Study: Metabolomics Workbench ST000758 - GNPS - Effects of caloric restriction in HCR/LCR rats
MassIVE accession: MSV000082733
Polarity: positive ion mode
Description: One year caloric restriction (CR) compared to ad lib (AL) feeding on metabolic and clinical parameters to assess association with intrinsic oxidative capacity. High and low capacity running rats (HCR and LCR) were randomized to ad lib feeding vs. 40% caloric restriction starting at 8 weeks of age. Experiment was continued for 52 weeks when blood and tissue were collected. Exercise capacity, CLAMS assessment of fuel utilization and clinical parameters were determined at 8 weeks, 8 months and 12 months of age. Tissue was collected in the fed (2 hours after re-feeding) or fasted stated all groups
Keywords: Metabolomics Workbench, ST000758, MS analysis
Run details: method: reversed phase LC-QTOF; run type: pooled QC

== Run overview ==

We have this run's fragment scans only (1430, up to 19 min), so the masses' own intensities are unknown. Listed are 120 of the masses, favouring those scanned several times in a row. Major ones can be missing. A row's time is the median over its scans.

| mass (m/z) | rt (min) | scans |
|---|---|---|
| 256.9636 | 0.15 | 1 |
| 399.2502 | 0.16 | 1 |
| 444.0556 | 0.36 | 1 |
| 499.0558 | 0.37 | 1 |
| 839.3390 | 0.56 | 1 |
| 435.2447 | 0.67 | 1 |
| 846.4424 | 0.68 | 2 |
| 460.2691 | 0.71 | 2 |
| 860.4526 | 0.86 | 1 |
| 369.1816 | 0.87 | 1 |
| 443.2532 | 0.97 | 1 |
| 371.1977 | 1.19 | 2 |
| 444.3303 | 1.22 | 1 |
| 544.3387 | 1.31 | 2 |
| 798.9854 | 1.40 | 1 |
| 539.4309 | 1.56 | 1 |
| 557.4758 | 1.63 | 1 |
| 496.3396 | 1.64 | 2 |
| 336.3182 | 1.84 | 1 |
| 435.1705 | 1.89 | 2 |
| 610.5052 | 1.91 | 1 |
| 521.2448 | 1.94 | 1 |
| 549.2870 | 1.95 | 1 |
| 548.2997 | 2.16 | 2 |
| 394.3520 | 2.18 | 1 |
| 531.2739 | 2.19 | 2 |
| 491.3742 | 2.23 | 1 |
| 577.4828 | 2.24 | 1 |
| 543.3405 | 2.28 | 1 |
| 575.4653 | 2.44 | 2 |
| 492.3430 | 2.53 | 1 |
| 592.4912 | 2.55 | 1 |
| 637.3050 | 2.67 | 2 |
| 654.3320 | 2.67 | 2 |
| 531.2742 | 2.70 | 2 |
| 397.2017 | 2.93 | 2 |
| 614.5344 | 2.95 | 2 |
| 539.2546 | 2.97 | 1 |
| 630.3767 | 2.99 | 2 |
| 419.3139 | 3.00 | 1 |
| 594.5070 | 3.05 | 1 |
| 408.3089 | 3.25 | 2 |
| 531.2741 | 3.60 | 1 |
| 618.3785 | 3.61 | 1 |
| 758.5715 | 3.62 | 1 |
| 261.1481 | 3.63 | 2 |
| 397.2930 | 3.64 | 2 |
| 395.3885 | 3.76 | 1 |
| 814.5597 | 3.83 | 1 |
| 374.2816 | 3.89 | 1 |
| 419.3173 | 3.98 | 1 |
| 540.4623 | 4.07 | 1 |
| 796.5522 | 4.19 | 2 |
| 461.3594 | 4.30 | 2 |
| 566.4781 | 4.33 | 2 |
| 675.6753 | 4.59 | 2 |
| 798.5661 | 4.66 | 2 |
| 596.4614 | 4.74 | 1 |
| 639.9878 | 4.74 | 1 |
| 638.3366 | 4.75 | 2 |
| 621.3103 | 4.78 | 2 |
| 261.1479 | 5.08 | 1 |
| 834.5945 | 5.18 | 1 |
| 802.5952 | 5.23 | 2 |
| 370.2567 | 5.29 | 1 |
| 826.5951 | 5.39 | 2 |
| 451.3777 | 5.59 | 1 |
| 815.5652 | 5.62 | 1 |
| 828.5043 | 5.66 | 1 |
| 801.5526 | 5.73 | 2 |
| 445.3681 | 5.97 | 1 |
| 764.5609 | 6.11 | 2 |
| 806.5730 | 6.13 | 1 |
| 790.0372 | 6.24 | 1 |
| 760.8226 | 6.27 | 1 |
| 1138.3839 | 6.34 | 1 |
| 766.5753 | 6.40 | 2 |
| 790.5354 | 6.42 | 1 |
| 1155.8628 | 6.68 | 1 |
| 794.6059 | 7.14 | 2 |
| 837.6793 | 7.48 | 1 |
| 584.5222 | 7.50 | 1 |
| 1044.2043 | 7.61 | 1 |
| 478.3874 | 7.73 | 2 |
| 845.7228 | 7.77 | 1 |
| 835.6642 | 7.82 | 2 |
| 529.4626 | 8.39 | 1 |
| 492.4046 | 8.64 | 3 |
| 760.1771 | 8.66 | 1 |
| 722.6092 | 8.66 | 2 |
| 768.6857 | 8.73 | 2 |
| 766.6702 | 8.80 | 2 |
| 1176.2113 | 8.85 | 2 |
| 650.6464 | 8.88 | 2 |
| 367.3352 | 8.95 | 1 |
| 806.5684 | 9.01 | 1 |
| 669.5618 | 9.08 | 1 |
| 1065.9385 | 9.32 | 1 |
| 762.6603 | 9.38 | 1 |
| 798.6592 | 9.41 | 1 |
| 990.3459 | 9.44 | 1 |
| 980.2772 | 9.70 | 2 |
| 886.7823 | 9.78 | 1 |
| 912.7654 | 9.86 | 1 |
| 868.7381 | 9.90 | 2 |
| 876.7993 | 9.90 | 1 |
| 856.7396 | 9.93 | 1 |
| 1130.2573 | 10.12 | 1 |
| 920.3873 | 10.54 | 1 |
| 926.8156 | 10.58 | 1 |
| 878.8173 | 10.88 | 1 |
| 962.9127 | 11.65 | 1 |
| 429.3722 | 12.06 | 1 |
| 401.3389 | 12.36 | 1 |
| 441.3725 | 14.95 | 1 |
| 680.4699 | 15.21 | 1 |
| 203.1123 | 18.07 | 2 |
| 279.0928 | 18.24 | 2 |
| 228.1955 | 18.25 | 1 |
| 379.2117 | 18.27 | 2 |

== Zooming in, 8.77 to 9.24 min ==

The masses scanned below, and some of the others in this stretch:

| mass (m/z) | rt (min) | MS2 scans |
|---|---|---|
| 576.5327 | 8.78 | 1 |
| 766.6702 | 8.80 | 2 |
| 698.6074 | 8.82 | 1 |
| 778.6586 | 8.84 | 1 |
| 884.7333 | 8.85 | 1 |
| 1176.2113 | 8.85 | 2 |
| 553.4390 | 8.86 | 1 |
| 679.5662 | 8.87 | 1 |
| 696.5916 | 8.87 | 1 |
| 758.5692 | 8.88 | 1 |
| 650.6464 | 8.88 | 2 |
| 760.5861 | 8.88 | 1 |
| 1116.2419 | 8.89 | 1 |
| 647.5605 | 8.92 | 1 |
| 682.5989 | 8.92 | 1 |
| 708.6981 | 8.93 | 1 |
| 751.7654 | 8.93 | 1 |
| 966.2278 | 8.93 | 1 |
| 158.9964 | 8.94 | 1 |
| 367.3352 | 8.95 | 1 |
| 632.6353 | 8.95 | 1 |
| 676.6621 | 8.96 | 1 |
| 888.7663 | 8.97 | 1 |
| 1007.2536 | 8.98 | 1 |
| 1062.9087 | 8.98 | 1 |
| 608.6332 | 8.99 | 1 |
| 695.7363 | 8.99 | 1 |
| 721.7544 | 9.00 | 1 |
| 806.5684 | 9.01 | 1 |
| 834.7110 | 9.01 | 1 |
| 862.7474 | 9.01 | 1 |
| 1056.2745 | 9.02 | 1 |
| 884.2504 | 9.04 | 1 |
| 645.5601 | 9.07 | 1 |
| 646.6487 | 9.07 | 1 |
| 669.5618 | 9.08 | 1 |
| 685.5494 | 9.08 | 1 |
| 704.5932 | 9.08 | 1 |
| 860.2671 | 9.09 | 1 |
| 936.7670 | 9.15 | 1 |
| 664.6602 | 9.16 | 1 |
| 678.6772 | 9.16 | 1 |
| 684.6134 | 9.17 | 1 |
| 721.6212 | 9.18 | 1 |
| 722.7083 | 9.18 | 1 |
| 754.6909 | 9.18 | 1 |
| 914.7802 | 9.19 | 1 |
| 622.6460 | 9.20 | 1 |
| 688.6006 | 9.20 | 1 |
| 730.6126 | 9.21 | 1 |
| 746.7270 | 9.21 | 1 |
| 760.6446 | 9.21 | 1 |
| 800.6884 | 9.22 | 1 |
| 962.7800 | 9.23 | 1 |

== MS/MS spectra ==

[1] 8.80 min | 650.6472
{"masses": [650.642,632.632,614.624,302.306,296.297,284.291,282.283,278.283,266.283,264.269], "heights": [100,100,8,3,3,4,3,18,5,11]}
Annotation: Likely formula C42H83NO3 ([M+H]+, ion C42H84NO3+). Likely class: Sphingolipids.
Annotated peaks: 650.642 = C42H84NO3+ (precursor) | 632.632 = C42H82NO2+ | 614.624 = C42H80NO+ | 278.283 = C19H36N+ | 266.283 = C18H36N+ | 264.269 = C18H34N+

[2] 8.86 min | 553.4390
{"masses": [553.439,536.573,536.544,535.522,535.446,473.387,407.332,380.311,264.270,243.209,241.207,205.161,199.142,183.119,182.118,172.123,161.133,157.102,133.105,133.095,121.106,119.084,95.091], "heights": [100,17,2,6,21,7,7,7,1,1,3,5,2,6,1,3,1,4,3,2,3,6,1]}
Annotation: Ion formula probably C40H57O+.

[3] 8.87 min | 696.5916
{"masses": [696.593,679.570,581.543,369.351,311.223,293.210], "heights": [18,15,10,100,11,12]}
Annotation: Likely formula C45H74O4 ([M+NH4]+, ion C45H78NO4+). Likely class: Steroids and steroid derivatives.
Annotated peaks: 696.593 = C45H78NO4+ (precursor) | 679.570 = C45H75O4+ | 369.351 = C27H45+ | 311.223 = C18H31O4+ | 293.210 = C18H29O3+

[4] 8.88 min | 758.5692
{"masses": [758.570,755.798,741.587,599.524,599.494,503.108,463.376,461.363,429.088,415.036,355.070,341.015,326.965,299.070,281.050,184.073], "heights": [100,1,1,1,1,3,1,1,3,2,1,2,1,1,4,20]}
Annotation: Fragments are those of a phosphatidylcholine. Mass fits PC 34:2, C42H80NO8P, as [M+H]+.
Annotated peaks: 758.570 = C42H81NO8P+ (precursor) | 461.363 = C29H49O4+ | 184.073 = C5H15NO4P+

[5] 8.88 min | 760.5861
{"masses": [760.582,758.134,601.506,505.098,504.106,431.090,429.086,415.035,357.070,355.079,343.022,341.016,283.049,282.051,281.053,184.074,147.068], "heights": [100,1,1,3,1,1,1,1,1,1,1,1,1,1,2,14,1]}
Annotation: Fragments are those of a phosphatidylcholine. Mass fits PC 34:1, C42H82NO8P, as [M+H]+.
Annotated peaks: 760.582 = C42H83NO8P+ (precursor) | 184.074 = C5H15NO4P+

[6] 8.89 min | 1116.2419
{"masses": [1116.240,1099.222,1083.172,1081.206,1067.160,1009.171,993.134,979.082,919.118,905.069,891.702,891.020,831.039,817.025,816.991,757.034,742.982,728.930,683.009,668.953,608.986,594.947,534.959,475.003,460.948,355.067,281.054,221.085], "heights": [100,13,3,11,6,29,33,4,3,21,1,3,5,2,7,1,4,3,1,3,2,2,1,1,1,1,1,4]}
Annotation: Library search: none. No formula scored well. Precursor loses NH3 to 1099.222, H2O + NH3 to 1081.206.

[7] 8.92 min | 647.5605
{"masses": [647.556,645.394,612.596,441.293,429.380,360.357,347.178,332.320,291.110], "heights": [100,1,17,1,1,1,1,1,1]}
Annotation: Ion formula probably C39H76NaO5+.

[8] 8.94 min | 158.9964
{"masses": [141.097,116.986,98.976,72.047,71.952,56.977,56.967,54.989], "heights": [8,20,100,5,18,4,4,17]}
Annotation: Reads as inorganic or metal-containing ion.

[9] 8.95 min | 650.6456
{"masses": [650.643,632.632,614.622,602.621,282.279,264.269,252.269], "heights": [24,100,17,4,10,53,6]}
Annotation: Fragments are those of a ceramide. Mass fits Cer 18:1;O2/24:0, C42H83NO3, as [M+H]+.
Annotated peaks: 650.643 = C42H84NO3+ (precursor) | 632.632 = C42H82NO2+ | 614.622 = C42H80NO+ | 602.621 = C41H80NO+ | 282.279 = C18H36NO+ | 264.269 = C18H34N+ | 252.269 = C17H34N+

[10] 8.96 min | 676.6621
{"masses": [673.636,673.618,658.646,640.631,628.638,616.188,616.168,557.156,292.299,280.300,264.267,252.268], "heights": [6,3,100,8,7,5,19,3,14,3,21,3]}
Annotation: Ion formula probably C44H86NO3+. This scan alone may not settle the call.

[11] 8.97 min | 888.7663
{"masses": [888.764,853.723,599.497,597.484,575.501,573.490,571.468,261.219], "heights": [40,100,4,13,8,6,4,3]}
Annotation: Ion formula C55H102NO7+; adduct and structure open. This scan alone may not settle the call.

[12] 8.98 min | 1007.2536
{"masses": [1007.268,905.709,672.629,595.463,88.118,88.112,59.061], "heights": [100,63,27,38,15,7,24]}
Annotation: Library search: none. No formula scored well. By mass alone: 88.112 C5H14N+, 59.061 C2H7N2+.

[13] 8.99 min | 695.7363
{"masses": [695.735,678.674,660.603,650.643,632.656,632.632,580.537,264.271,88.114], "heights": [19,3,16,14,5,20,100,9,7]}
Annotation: Reads as inorganic or metal-containing ion.

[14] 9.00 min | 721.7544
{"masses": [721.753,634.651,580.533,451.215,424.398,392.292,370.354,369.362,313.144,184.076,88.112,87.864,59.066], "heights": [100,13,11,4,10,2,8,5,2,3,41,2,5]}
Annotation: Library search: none. Ranked ion formulas (unconfirmed): C47H97N2O2+, score 0.32. By mass alone: 88.112 C5H14N+.

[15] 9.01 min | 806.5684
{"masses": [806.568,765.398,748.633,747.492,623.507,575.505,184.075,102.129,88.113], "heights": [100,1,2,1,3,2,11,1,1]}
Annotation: Likely formula C46H80NO8P ([M+H]+, ion C46H81NO8P+).
Annotated peaks: 806.568 = C46H81NO8P+ (precursor) | 747.492 = C43H72O8P+ | 575.505 = C37H67O4+ | 184.075 = C5H15NO4P+ | 102.129 = C6H16N+ | 88.113 = C5H14N+

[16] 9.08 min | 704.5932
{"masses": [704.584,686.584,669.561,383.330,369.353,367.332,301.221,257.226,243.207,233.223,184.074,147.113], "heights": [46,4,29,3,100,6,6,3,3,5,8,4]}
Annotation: [M+NH4]+ of CE 20:5;O, C47H74O3.
Annotated peaks: 686.584 = C47H76NO2+ | 669.561 = C47H73O2+ | 369.353 = C27H45+

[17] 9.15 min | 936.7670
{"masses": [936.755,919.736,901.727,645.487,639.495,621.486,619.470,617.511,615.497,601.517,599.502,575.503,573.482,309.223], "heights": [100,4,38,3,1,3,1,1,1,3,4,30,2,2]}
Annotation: Ion formula probably C59H102NO7+.
Annotated peaks: 919.736 = C59H99O7+ | 901.727 = C59H97O6+ | 621.486 = C41H65O4+ | 601.517 = C39H69O4+ | 599.502 = C39H67O4+ | 575.503 = C37H67O4+ | 309.223 = C22H29O+

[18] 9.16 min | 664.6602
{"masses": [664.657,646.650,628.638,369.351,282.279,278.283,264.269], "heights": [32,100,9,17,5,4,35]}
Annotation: The fragments point to ceramide: Cer 18:1;O2/25:0, C43H85NO3, [M+H]+.
Annotated peaks: 664.657 = C43H86NO3+ (precursor) | 646.650 = C43H84NO2+ | 628.638 = C43H82NO+ | 282.279 = C18H36NO+ | 264.269 = C18H34N+

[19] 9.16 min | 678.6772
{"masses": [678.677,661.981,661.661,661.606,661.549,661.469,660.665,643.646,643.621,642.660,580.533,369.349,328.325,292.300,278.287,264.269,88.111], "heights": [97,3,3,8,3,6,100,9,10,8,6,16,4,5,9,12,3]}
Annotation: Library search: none. Ranked ion formulas (unconfirmed): C44H88NO3+, score 0.69. Top candidate: [M+H]+ of C44H87NO3. Under C44H88NO3+: peaks explained: 660.665 C44H86NO2+, 292.300 C20H38N+, 264.269 C18H34N+. Precursor loses H2O to 660.665.

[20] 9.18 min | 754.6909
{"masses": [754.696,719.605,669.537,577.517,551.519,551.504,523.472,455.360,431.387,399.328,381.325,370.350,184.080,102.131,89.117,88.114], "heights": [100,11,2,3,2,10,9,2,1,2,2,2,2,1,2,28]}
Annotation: Ion formula C46H92NO6+; adduct and structure open. This scan alone may not settle the call.

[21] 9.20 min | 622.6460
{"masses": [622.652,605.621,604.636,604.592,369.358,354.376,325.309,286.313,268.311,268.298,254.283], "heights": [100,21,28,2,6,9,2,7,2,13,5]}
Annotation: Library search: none. No formula scored well. Precursor loses NH3 to 605.621, H2O to 604.636.

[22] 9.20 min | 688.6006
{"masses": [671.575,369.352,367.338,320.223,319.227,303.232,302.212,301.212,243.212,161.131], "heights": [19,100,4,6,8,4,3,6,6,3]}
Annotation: cholesteryl ester; CE 20:5; C47H74O2; [M+NH4]+.
Annotated peaks: 671.575 = C47H75O2+ | 369.352 = C27H45+ | 243.212 = C18H27+

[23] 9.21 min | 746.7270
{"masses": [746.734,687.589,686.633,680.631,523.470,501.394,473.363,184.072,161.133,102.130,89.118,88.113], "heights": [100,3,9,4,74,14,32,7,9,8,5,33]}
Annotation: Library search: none. No formula scored well. By mass alone: 161.133 C12H17+, 88.113 C5H14N+.

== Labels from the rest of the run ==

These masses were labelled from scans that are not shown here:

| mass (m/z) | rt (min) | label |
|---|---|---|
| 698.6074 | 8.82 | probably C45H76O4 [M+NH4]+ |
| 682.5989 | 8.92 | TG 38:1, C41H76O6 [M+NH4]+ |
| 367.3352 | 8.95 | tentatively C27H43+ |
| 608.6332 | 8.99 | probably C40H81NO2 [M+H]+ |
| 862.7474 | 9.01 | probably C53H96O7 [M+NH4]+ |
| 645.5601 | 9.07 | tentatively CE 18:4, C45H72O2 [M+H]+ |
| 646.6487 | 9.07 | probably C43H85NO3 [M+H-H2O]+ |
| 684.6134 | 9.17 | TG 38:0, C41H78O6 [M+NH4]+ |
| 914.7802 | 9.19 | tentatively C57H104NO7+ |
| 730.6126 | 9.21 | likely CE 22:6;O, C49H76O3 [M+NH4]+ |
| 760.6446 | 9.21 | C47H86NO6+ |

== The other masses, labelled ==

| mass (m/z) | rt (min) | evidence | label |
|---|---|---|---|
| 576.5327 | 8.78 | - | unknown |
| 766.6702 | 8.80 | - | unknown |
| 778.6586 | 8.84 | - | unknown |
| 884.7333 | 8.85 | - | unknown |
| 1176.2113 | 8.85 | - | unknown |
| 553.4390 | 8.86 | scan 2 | tentatively C40H57O+ |
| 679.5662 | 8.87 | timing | probably [M+H]+ of the molecule that gives 696.5916 (C45H74O4) |
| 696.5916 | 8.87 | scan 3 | probably C45H74O4 [M+NH4]+ |
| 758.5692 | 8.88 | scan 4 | PC 34:2, C42H80NO8P [M+H]+ |
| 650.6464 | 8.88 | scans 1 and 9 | Cer 18:1;O2/24:0, C42H83NO3 [M+H]+ |
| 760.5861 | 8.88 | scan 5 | PC 34:1, C42H82NO8P [M+H]+ |
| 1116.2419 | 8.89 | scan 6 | unknown |
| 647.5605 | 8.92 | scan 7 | tentatively C39H76NaO5+ |
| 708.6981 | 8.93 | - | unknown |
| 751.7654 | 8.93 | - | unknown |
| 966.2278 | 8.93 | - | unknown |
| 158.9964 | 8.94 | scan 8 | probably an inorganic or metal-containing ion |
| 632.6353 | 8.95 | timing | probably [M+H-H2O]+ of the molecule that gives 650.6464 (Cer 18:1;O2/24:0) |
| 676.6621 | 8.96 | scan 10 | tentatively C44H86NO3+ |
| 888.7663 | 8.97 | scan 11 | probably C55H102NO7+ |
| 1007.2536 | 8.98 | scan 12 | unknown |
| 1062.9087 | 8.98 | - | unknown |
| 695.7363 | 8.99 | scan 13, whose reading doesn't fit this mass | unknown |
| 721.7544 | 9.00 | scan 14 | unknown |
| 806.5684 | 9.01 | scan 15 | probably C46H80NO8P [M+H]+ |
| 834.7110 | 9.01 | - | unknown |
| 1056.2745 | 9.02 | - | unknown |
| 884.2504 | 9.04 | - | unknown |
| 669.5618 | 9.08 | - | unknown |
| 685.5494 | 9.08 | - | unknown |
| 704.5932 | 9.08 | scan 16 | CE 20:5;O, C47H74O3 [M+NH4]+ |
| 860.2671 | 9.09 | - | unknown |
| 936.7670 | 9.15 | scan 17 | tentatively C59H102NO7+ |
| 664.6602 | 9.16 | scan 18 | Cer 18:1;O2/25:0, C43H85NO3 [M+H]+ |
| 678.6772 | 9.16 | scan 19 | unknown |
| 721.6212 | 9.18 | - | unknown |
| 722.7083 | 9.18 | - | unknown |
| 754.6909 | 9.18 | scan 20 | probably C46H92NO6+ |
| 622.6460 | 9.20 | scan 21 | unknown |
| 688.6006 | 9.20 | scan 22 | CE 20:5, C47H74O2 [M+NH4]+ |
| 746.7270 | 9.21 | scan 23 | unknown |
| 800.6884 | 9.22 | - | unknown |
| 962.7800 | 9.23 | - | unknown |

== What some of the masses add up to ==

- At 8.87 min, 2 masses probably come from one molecule, C45H74O4: 696.5916 [M+NH4]+ and 679.5662 [M+H]+.
- At 8.88 min, 2 masses probably come from one molecule, Cer 18:1;O2/24:0 (C42H83NO3): 650.6464 [M+H]+ and 632.6353 [M+H-H2O]+.